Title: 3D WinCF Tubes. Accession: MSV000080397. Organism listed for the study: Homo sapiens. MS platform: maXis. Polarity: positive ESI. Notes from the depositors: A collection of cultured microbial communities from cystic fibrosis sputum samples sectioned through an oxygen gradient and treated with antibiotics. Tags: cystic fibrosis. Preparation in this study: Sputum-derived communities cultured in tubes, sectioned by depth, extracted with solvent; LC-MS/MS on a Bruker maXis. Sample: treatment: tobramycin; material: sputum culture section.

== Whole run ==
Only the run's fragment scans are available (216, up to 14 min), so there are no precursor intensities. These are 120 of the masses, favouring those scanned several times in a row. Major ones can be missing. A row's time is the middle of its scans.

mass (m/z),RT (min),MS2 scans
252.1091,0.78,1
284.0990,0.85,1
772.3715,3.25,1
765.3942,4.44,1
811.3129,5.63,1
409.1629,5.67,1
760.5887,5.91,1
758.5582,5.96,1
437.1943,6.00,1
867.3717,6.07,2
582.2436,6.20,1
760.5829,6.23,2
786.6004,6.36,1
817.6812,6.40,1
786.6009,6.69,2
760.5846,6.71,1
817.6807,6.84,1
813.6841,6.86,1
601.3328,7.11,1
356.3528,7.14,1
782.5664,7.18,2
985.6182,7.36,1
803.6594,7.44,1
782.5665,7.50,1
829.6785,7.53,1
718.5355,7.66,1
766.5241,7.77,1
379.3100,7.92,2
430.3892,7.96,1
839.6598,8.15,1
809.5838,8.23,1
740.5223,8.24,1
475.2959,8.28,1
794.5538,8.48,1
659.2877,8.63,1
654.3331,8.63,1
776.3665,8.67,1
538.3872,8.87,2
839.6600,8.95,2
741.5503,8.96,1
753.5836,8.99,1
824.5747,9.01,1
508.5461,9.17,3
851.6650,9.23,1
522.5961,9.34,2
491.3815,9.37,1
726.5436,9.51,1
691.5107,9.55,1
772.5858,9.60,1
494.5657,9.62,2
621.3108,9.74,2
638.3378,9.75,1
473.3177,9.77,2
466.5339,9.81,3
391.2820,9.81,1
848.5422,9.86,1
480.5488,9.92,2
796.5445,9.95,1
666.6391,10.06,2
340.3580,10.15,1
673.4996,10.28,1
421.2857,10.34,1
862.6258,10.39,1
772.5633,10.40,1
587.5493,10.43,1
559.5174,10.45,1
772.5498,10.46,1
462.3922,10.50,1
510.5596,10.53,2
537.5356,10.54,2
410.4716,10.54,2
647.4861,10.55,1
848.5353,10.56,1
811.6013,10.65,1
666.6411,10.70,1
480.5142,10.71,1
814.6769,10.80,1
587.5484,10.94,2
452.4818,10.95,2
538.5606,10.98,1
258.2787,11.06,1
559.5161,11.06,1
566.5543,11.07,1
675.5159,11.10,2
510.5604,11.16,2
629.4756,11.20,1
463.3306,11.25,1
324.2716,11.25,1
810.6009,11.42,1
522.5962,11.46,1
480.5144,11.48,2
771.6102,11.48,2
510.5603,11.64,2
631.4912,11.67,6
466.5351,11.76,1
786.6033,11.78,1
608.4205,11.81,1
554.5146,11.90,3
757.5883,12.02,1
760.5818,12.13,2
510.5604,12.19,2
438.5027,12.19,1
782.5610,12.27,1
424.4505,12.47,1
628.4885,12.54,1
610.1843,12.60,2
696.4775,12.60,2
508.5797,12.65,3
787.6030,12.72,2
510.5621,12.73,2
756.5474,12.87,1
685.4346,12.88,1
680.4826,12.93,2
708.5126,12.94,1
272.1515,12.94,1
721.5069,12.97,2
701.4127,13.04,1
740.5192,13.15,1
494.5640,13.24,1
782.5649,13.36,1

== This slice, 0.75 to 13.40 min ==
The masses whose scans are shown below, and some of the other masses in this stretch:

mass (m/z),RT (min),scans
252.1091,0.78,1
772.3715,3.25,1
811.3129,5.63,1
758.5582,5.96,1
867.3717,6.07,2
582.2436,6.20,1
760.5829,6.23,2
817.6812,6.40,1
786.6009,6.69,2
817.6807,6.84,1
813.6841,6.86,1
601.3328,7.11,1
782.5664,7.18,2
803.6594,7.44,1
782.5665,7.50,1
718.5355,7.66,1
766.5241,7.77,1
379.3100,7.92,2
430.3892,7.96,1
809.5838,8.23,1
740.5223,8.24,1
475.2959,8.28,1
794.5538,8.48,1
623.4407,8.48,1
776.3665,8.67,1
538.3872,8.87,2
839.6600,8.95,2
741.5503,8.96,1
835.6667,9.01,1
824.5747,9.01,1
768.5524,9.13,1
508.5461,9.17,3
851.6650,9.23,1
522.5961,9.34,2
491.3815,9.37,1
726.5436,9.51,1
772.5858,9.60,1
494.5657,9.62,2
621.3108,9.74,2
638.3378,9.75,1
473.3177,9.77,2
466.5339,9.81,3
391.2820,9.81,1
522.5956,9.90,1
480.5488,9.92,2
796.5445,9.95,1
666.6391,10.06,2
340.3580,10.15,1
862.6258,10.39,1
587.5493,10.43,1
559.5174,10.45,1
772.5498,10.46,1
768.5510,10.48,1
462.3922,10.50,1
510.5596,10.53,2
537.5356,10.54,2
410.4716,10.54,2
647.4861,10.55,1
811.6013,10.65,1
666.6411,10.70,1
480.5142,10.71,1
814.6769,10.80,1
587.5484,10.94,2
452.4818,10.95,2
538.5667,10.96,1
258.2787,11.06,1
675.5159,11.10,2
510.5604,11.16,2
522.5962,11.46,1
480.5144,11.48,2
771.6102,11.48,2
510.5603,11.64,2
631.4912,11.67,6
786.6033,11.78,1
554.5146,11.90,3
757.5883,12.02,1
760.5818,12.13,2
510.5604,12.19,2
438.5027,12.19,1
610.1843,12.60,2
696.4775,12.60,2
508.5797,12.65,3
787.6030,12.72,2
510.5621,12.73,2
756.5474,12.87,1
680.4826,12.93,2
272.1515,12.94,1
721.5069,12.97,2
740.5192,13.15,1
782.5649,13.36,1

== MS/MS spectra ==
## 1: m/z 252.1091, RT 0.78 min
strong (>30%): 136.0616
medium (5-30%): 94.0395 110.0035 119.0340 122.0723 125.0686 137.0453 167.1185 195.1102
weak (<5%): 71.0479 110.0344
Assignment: Tentatively Deoxyadenosine, Nc1ncnc2c1ncn2C1CC(O)C(CO)O1 or a related isomer (C10H13N5O3, [M+H]+). Estimated probability 0.65.
Fragment ions:
m/z 71.0479 C4H7O+ loss of C6H7N5O2
m/z 94.0395 C4H4N3+ loss of C6H10N2O3
m/z 110.0344 C4H4N3O+ loss of C6H10N2O2
m/z 119.0340 C5H3N4+ loss of C5H11NO3
m/z 136.0616 C5H6N5+ loss of C5H8O3
m/z 137.0453 C5H5N4O+ loss of C5H9NO2
Possible structures for C10H13N5O3 [M+H]+ (probability):
Deoxyadenosine, Nc1ncnc2c1ncn2C1CC(O)C(CO)O1 (30%)
5'-deoxyadenosine, CC1OC(n2cnc3c(N)ncnc32)C(O)C1O (6%)
cordycepin, Nc1ncnc2c1ncn2C1OC(CO)CC1O (5%)
none of these (59%)

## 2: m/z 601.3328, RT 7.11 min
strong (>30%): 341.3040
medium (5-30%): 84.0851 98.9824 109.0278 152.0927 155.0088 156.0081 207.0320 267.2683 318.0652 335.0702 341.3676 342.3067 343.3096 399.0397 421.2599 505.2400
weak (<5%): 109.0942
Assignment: Probably LPI 18:0, C27H53O12P, as [M+H]+. Estimated probability 0.74.
Fragment ions:
m/z 109.0278 C6H5O2+
m/z 155.0088 C3H8O5P+
m/z 267.2683 C18H35O+
m/z 335.0702 C9H20O11P+
m/z 341.3040 C21H41O3+
m/z 421.2599 C24H37O6+
m/z 505.2400 C20H42O12P+ loss of C7H12

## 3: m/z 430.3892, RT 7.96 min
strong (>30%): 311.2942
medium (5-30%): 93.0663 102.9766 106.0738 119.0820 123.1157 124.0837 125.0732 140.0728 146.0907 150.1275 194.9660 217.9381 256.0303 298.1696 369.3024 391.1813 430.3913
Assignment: Best ion formula, uncertain: C25H52NO4+. Some main peaks are unassigned, so the spectrum may be mixed.

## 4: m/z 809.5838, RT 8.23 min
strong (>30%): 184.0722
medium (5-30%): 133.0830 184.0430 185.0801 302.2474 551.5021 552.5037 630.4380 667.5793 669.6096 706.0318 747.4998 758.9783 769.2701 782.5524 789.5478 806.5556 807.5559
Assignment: Best ion formula, uncertain: C45H82N2O8P+. This scan alone may not settle the call. Estimated probability 0.70.
Fragment ions:
m/z 185.0801 C9H13O4+
m/z 302.2474 C20H32NO+
m/z 747.4998 C42H72N2O7P+

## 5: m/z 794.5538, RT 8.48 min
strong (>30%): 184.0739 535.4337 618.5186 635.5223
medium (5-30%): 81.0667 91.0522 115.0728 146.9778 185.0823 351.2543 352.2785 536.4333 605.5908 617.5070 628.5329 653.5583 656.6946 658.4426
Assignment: Mass differences fit C6H8O6 to 618.5186.

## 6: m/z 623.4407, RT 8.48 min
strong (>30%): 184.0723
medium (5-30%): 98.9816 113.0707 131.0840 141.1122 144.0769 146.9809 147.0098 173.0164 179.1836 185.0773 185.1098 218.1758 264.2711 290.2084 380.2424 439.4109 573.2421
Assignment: Tentatively the lipid PC 23:1 (C31H60NO8P, [M+NH4]+). Estimated probability 0.57.
Fragment ions:
m/z 113.0707 C5H9N2O+
m/z 131.0840 C10H11+
m/z 218.1758 C11H24NO3+
m/z 439.4109 C28H55O3+ loss of C3H9N2O5P

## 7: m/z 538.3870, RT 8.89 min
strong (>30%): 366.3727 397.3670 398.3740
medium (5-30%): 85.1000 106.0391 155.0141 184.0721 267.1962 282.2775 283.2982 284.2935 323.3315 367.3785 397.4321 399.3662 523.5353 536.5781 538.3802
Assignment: Best ion formula, uncertain: C27H57NO7P+. Estimated probability 0.81. Class: Glycerophospholipids.
Fragment ions:
m/z 85.1000 C6H13+
m/z 267.1962 C16H27O3+
m/z 282.2775 C18H36NO+
m/z 283.2982 C19H39O+
m/z 284.2935 C18H38NO+
m/z 323.3315 C22H43O+
m/z 366.3727 C24H48NO+ loss of C3H9O6P
m/z 397.3670 C25H49O3+ loss of C2H8NO4P
m/z 538.3802 C27H57NO7P+ precursor

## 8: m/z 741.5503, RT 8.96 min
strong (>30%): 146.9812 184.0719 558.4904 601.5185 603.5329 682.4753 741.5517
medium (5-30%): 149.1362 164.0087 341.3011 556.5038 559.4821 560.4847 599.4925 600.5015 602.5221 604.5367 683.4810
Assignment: Tentatively the lipid SM 34:1;O3 (C39H79N2O7P, [M+Na]+). Estimated probability 0.57.
Fragment ions:
m/z 146.9812 C2H5NaO4P+
m/z 341.3011 C21H41O3+
m/z 600.5015 C38H66NO4+
m/z 682.4753 C36H70NNaO7P+ loss of C3H9N
m/z 741.5517 C39H79N2NaO7P+ precursor

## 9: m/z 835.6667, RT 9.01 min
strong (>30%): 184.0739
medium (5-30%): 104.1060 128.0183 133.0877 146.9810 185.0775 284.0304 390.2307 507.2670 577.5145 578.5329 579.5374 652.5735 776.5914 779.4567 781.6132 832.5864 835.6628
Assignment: Likely formula C49H91N2O6P ([M+H]+, ion C49H92N2O6P+). Estimated probability 0.74. Class: Sphingolipids.
Fragment ions:
m/z 104.1060 C5H14NO+
m/z 284.0304 C11H11NO6P+
m/z 776.5914 C46H83NO6P+ loss of C3H9N
m/z 781.6132 C45H86N2O6P+ loss of C4H6
m/z 835.6628 C49H92N2O6P+ precursor

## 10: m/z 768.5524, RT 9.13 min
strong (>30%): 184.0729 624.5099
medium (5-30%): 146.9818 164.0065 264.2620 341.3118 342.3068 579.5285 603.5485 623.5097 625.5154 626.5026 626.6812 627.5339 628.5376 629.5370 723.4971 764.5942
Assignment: Best ion formula, uncertain: C43H79NO8P+. Estimated probability 0.74. Class: Glycerophospholipids.
Fragment ions:
m/z 624.5099 C37H71NO4P+ loss of C6H8O4
m/z 627.5339 C41H71O4+ loss of C2H8NO4P
m/z 628.5376 C37H75NO4P+ loss of C6H4O4
m/z 723.4971 C41H72O8P+ loss of C2H7N

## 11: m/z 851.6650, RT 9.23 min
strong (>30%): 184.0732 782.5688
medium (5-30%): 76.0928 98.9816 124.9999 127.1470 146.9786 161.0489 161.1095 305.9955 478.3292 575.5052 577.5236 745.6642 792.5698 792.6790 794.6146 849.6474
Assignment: Tentatively the lipid SM 44:5;O3 (C49H91N2O7P, [M+H]+). Estimated probability 0.57.
Fragment ions:
m/z 124.9999 C2H6O4P+
m/z 127.1470 C9H19+
m/z 478.3292 C24H49NO6P+

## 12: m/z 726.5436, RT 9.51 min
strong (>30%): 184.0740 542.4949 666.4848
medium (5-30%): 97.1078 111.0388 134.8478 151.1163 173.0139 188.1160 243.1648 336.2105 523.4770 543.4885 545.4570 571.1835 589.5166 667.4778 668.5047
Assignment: Best ion formula, uncertain: C41H77NO7P+. Estimated probability 0.58.
Fragment ions:
m/z 545.4570 C35H61O4+ loss of C6H16NO3P
m/z 589.5166 C38H69O4+ loss of C3H8NO3P
m/z 666.4848 C38H69NO6P+ loss of C3H8O
m/z 668.5047 C38H71NO6P+ loss of C3H6O

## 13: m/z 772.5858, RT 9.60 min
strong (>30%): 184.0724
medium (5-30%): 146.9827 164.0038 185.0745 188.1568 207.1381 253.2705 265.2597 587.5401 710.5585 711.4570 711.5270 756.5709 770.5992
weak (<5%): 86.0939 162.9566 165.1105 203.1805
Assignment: Best ion formula, uncertain: C43H83NO8P+.
Fragment ions:
m/z 146.9827 C4H4O4P+
m/z 165.1105 C7H17O4+
m/z 203.1805 C15H23+
m/z 207.1381 C13H19O2+
m/z 587.5401 C39H71O3+ loss of C4H12NO5P
m/z 711.5270 C41H76O7P+ loss of C2H7NO

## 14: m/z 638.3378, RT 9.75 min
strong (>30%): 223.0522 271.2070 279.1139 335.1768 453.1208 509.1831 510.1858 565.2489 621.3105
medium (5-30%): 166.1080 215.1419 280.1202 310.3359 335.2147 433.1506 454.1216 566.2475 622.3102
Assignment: Best ion formula, uncertain: C33H54NO7P2+. Estimated probability 0.58.
Fragment ions:
m/z 166.1080 C6H16NO4+
m/z 215.1419 C15H19O+
m/z 271.2070 C19H27O+
m/z 433.1506 C19H31O7P2+
m/z 453.1208 C21H27O7P2+ loss of C12H27N
m/z 509.1831 C25H35O7P2+ loss of C8H19N
m/z 565.2489 C29H43O7P2+ loss of C4H11N
m/z 621.3105 C33H51O7P2+ loss of NH3
Possible structures for C33H50O7P2 [M+NH4]+ (probability):
CC(C)(C)c1ccc(OP2OCC3(CO2)COP(=O)(Oc2ccc(C(C)(C)C)cc2C(C)(C)C)OC3)c(C(C)(C)C)c1 (12%)
none of these (88%)

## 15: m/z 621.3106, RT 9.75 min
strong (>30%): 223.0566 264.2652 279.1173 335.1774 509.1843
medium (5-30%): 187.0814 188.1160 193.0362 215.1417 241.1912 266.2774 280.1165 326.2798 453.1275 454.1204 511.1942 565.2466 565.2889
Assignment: Composition C33H51O7P2+; not identified further. This scan alone may not settle the call.

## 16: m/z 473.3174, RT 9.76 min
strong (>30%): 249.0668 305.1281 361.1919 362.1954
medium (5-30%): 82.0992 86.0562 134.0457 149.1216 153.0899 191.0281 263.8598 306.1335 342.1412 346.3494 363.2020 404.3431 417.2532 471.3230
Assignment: Likely formula C29H45O3P ([M+H]+, ion C29H46O3P+). Estimated probability 0.87. Class: Benzene and substituted derivatives.
Fragment ions:
m/z 305.1281 C17H22O3P+ loss of C12H24
m/z 361.1919 C21H30O3P+ loss of C8H16
m/z 417.2532 C25H38O3P+ loss of C4H8
Possible structures for C29H45O3P [M+H]+ (probability):
CC(C)(C)c1ccc(OP(C)(=O)Oc2ccc(C(C)(C)C)cc2C(C)(C)C)c(C(C)(C)C)c1 (25%)
bis(2,4-ditert-butylphenyl) methyl phosphite, COP(Oc1ccc(C(C)(C)C)cc1C(C)(C)C)Oc1ccc(C(C)(C)C)cc1C(C)(C)C (14%)
Cc1cc(C(C)(C)C)c(OP(O)Oc2ccc(C(C)(C)C)cc2C(C)(C)C)c(C(C)(C)C)c1 (11%)
none of these (50%)

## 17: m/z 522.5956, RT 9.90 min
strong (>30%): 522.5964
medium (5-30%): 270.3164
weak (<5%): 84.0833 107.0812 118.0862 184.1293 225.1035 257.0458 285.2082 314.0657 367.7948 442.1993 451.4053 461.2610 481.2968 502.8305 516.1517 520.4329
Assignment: Best ion formula, uncertain: C36H76N+.

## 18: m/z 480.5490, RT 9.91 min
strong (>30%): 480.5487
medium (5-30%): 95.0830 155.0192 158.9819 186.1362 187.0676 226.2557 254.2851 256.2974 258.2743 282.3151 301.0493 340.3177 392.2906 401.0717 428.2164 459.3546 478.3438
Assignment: Best ion formula, uncertain: C33H70N+. Some main peaks are unassigned, so the spectrum may be mixed.

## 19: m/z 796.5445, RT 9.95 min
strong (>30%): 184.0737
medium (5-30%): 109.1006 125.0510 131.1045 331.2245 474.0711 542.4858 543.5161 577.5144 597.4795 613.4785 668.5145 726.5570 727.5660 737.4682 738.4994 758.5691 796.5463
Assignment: Tentatively the lipid PC 36:5;O (C44H78NO9P, [M+H]+). Estimated probability 0.57.
Fragment ions:
m/z 109.1006 C8H13+
m/z 331.2245 C21H31O3+
m/z 543.5161 C37H67O2+
m/z 577.5144 C37H69O4+
m/z 737.4682 C41H70O9P+ loss of C3H9N
m/z 738.4994 C41H73NO8P+ loss of C3H6O
m/z 796.5463 C44H79NO9P+ precursor

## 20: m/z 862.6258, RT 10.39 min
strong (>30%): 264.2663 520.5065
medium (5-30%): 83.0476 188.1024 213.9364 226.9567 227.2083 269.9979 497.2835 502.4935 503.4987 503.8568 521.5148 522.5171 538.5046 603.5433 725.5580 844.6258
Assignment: Probably Hex2Cer 34:1;O2, C46H87NO13, as [M+H]+. Estimated probability 0.82.
Fragment ions:
m/z 83.0476 C5H7O+
m/z 264.2663 C18H34N+
m/z 502.4935 C34H64NO+
m/z 520.5065 C34H66NO2+
m/z 603.5433 C43H71O+
m/z 725.5580 C42H77O9+ loss of C4H11NO4

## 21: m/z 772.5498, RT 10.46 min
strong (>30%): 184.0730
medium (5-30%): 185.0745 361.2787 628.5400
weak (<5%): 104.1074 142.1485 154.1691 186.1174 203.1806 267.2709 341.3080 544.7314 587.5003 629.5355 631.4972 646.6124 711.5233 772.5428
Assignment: Probably PC 34:3;O, C42H78NO9P, as [M+H]+. Estimated probability 0.74.
Fragment ions:
m/z 587.5003 C38H67O4+ loss of C4H12NO5P
m/z 628.5400 C37H75NO4P+ loss of C5H4O5
m/z 772.5428 C42H79NO9P+ precursor

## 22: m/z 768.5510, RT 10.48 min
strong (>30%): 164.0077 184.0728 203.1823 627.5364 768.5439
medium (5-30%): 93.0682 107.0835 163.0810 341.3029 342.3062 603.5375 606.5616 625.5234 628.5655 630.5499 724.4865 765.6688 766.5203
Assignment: Best ion formula, uncertain: C43H79NO8P+. Estimated probability 0.57.
Fragment ions:
m/z 93.0682 C7H9+
m/z 341.3029 C21H41O3+
m/z 603.5375 C39H71O4+ loss of C4H8NO4P
m/z 627.5364 C41H71O4+ loss of C2H8NO4P
m/z 628.5655 C41H74NO3+ loss of C2H5O5P
m/z 724.4865 C40H71NO8P+ loss of C3H8
m/z 768.5439 C43H79NO8P+ precursor

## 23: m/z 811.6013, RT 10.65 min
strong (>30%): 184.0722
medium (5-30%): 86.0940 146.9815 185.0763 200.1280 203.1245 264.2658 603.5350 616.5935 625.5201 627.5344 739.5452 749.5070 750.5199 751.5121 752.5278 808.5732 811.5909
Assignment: Tentatively the lipid PC 38:4 (C46H84NO8P, [M+H]+). The selected precursor is its M+1 isotope peak. Estimated probability 0.65.

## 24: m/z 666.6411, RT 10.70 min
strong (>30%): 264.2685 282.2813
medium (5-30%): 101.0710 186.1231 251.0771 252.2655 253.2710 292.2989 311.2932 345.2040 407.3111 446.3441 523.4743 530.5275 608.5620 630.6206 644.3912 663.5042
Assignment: Tentatively the lipid Cer 42:1;O3 (C42H83NO4, [M+H]+). Some main peaks are unassigned, so the spectrum may be mixed.

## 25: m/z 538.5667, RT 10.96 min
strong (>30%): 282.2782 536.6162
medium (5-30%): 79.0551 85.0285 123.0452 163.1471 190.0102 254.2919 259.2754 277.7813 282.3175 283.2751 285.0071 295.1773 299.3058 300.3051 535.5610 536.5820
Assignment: By mass alone: 85.0285 C4H5O2+, 79.0551 C6H7+.

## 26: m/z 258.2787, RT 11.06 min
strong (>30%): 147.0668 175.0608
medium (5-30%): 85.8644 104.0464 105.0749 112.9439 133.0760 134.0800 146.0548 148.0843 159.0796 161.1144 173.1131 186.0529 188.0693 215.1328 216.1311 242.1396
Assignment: Unassigned.

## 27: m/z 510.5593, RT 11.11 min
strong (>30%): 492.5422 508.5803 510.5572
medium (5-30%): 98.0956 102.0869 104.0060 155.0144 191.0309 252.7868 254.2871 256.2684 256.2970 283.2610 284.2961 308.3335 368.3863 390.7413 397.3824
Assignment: By mass alone: 98.0956 C6H12N+.

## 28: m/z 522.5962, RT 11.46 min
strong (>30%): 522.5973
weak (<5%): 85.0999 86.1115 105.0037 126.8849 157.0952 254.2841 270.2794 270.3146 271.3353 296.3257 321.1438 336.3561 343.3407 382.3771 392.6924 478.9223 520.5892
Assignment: Best ion formula, uncertain: C36H76N+. This scan alone may not settle the call.

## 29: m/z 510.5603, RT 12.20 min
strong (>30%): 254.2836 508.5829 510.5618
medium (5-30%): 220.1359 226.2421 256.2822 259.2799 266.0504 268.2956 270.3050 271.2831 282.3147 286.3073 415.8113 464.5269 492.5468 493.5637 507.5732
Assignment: Best ion formula, uncertain: C34H72NO+.

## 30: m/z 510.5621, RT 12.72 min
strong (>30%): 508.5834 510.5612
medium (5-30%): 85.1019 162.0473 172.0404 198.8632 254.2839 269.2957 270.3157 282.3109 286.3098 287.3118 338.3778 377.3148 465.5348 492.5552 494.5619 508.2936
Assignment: By mass alone: 85.1019 C6H13+.

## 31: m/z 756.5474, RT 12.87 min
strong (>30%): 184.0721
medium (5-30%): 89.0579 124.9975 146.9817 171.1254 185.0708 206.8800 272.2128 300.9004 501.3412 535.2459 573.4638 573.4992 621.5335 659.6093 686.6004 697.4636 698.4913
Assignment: Probably PC 34:3, C42H78NO8P, as [M+H]+. Estimated probability 0.74.
Fragment ions:
m/z 621.5335 C39H74O3P+ loss of C3H5NO5

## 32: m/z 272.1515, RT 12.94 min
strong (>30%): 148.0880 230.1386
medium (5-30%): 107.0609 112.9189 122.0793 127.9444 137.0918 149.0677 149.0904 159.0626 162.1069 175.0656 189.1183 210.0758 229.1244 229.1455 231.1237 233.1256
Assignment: Mass differences fit HNCO to 229.1455. By mass alone: 122.0793 C4H12NO3+.

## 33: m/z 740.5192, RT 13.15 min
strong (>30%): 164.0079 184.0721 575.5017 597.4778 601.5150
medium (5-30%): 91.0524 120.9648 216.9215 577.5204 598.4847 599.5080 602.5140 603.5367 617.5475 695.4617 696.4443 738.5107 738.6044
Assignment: Best ion formula, uncertain: C39H76NNaO8P+. Estimated probability 0.57.
Fragment ions:
m/z 164.0079 C2H8NNaO4P+
m/z 577.5204 C37H69O4+ loss of C2H7NNaO4P
m/z 598.4847 C38H64NO4+
m/z 599.5080 C34H73NaO4P+ loss of C5H3NO4
m/z 601.5150 C37H70NaO4+ loss of C2H6NO4P
m/z 617.5475 C38H74NaO4+ loss of CH2NO4P
m/z 695.4617 C37H69NaO8P+ loss of C2H7N

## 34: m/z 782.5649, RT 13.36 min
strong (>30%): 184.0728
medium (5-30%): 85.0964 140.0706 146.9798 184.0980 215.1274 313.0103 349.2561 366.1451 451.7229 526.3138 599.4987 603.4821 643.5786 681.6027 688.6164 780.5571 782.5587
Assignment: Probably PC 36:4, C44H80NO8P, as [M+H]+. Estimated probability 0.74.
Fragment ions:
m/z 140.0706 C7H10NO2+
m/z 215.1274 C11H19O4+
m/z 599.4987 C39H67O4+ loss of C5H14NO4P

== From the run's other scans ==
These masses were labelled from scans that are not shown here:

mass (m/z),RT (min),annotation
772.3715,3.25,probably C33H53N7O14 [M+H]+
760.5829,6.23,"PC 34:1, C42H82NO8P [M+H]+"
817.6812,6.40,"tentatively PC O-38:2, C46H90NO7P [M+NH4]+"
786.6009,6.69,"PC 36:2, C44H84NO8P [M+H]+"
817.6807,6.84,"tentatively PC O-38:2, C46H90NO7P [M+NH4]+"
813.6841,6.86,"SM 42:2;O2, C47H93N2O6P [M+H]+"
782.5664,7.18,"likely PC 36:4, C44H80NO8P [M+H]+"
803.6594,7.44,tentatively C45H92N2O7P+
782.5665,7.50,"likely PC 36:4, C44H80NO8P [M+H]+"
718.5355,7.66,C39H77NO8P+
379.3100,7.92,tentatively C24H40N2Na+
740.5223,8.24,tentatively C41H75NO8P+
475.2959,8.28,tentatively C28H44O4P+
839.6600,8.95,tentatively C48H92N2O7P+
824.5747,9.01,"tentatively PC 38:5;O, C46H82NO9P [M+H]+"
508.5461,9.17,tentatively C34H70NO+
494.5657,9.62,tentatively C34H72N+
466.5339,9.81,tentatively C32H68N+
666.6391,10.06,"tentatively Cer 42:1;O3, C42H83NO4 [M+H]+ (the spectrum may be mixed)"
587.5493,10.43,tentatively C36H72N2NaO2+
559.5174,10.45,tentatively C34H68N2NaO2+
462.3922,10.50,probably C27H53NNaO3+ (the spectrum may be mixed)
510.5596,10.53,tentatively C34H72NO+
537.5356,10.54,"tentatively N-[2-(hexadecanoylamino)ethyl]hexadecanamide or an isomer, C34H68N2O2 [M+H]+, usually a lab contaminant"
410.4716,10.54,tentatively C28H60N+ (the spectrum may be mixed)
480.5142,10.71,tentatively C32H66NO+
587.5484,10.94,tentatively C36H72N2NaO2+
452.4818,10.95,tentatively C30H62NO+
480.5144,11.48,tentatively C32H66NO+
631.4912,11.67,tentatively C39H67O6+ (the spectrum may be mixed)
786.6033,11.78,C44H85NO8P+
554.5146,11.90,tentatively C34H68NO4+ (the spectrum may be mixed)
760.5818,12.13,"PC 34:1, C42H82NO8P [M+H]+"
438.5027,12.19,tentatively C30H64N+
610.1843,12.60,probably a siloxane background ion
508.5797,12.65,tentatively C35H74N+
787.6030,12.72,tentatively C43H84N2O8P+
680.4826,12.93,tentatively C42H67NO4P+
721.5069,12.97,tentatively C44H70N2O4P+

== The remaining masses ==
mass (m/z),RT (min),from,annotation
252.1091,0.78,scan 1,"tentatively Deoxyadenosine or an isomer, C10H13N5O3 [M+H]+"
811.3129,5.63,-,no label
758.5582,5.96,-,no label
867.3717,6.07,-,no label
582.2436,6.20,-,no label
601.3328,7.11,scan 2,"likely LPI 18:0, C27H53O12P [M+H]+"
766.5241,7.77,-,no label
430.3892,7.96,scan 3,tentatively C25H52NO4+ (the spectrum may be mixed)
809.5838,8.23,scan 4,tentatively C45H82N2O8P+
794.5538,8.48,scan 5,no label
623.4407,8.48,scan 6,"tentatively PC 23:1, C31H60NO8P [M+NH4]+"
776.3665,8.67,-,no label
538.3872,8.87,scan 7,tentatively C27H57NO7P+
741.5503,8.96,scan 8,"tentatively SM 34:1;O3, C39H79N2O7P [M+Na]+"
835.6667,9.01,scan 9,probably C49H91N2O6P [M+H]+
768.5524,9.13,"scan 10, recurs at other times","tentatively C43H79NO8P+ (perhaps background, or a peak's tail)"
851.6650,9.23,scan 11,"tentatively SM 44:5;O3, C49H91N2O7P [M+H]+"
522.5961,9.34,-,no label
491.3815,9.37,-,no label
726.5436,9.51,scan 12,tentatively C41H77NO7P+
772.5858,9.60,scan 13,tentatively C43H83NO8P+
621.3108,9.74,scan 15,probably C33H51O7P2+
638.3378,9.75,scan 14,tentatively C33H54NO7P2+
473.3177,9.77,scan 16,probably C29H45O3P [M+H]+
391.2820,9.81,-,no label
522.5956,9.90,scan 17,tentatively C36H76N+
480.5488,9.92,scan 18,tentatively C33H70N+ (the spectrum may be mixed)
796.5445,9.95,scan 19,"tentatively PC 36:5;O, C44H78NO9P [M+H]+"
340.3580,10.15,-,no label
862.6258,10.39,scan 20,"likely Hex2Cer 34:1;O2, C46H87NO13 [M+H]+"
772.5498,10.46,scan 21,"likely PC 34:3;O, C42H78NO9P [M+H]+"
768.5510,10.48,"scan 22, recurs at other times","tentatively C43H79NO8P+ (perhaps background, or a peak's tail)"
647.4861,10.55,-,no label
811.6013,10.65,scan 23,perhaps an isotope peak of C46H85NO8P+
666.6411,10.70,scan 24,"tentatively Cer 42:1;O3, C42H83NO4 [M+H]+ (the spectrum may be mixed)"
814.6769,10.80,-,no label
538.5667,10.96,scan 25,no label
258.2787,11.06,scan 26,no label
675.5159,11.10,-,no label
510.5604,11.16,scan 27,no label
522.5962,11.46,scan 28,tentatively C36H76N+
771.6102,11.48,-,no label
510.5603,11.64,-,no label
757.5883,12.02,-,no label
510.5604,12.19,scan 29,tentatively C34H72NO+
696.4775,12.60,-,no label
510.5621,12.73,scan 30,no label
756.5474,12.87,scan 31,"likely PC 34:3, C42H78NO8P [M+H]+"
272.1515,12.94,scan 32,no label
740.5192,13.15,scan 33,tentatively C39H76NNaO8P+
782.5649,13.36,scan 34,"likely PC 36:4, C44H80NO8P [M+H]+"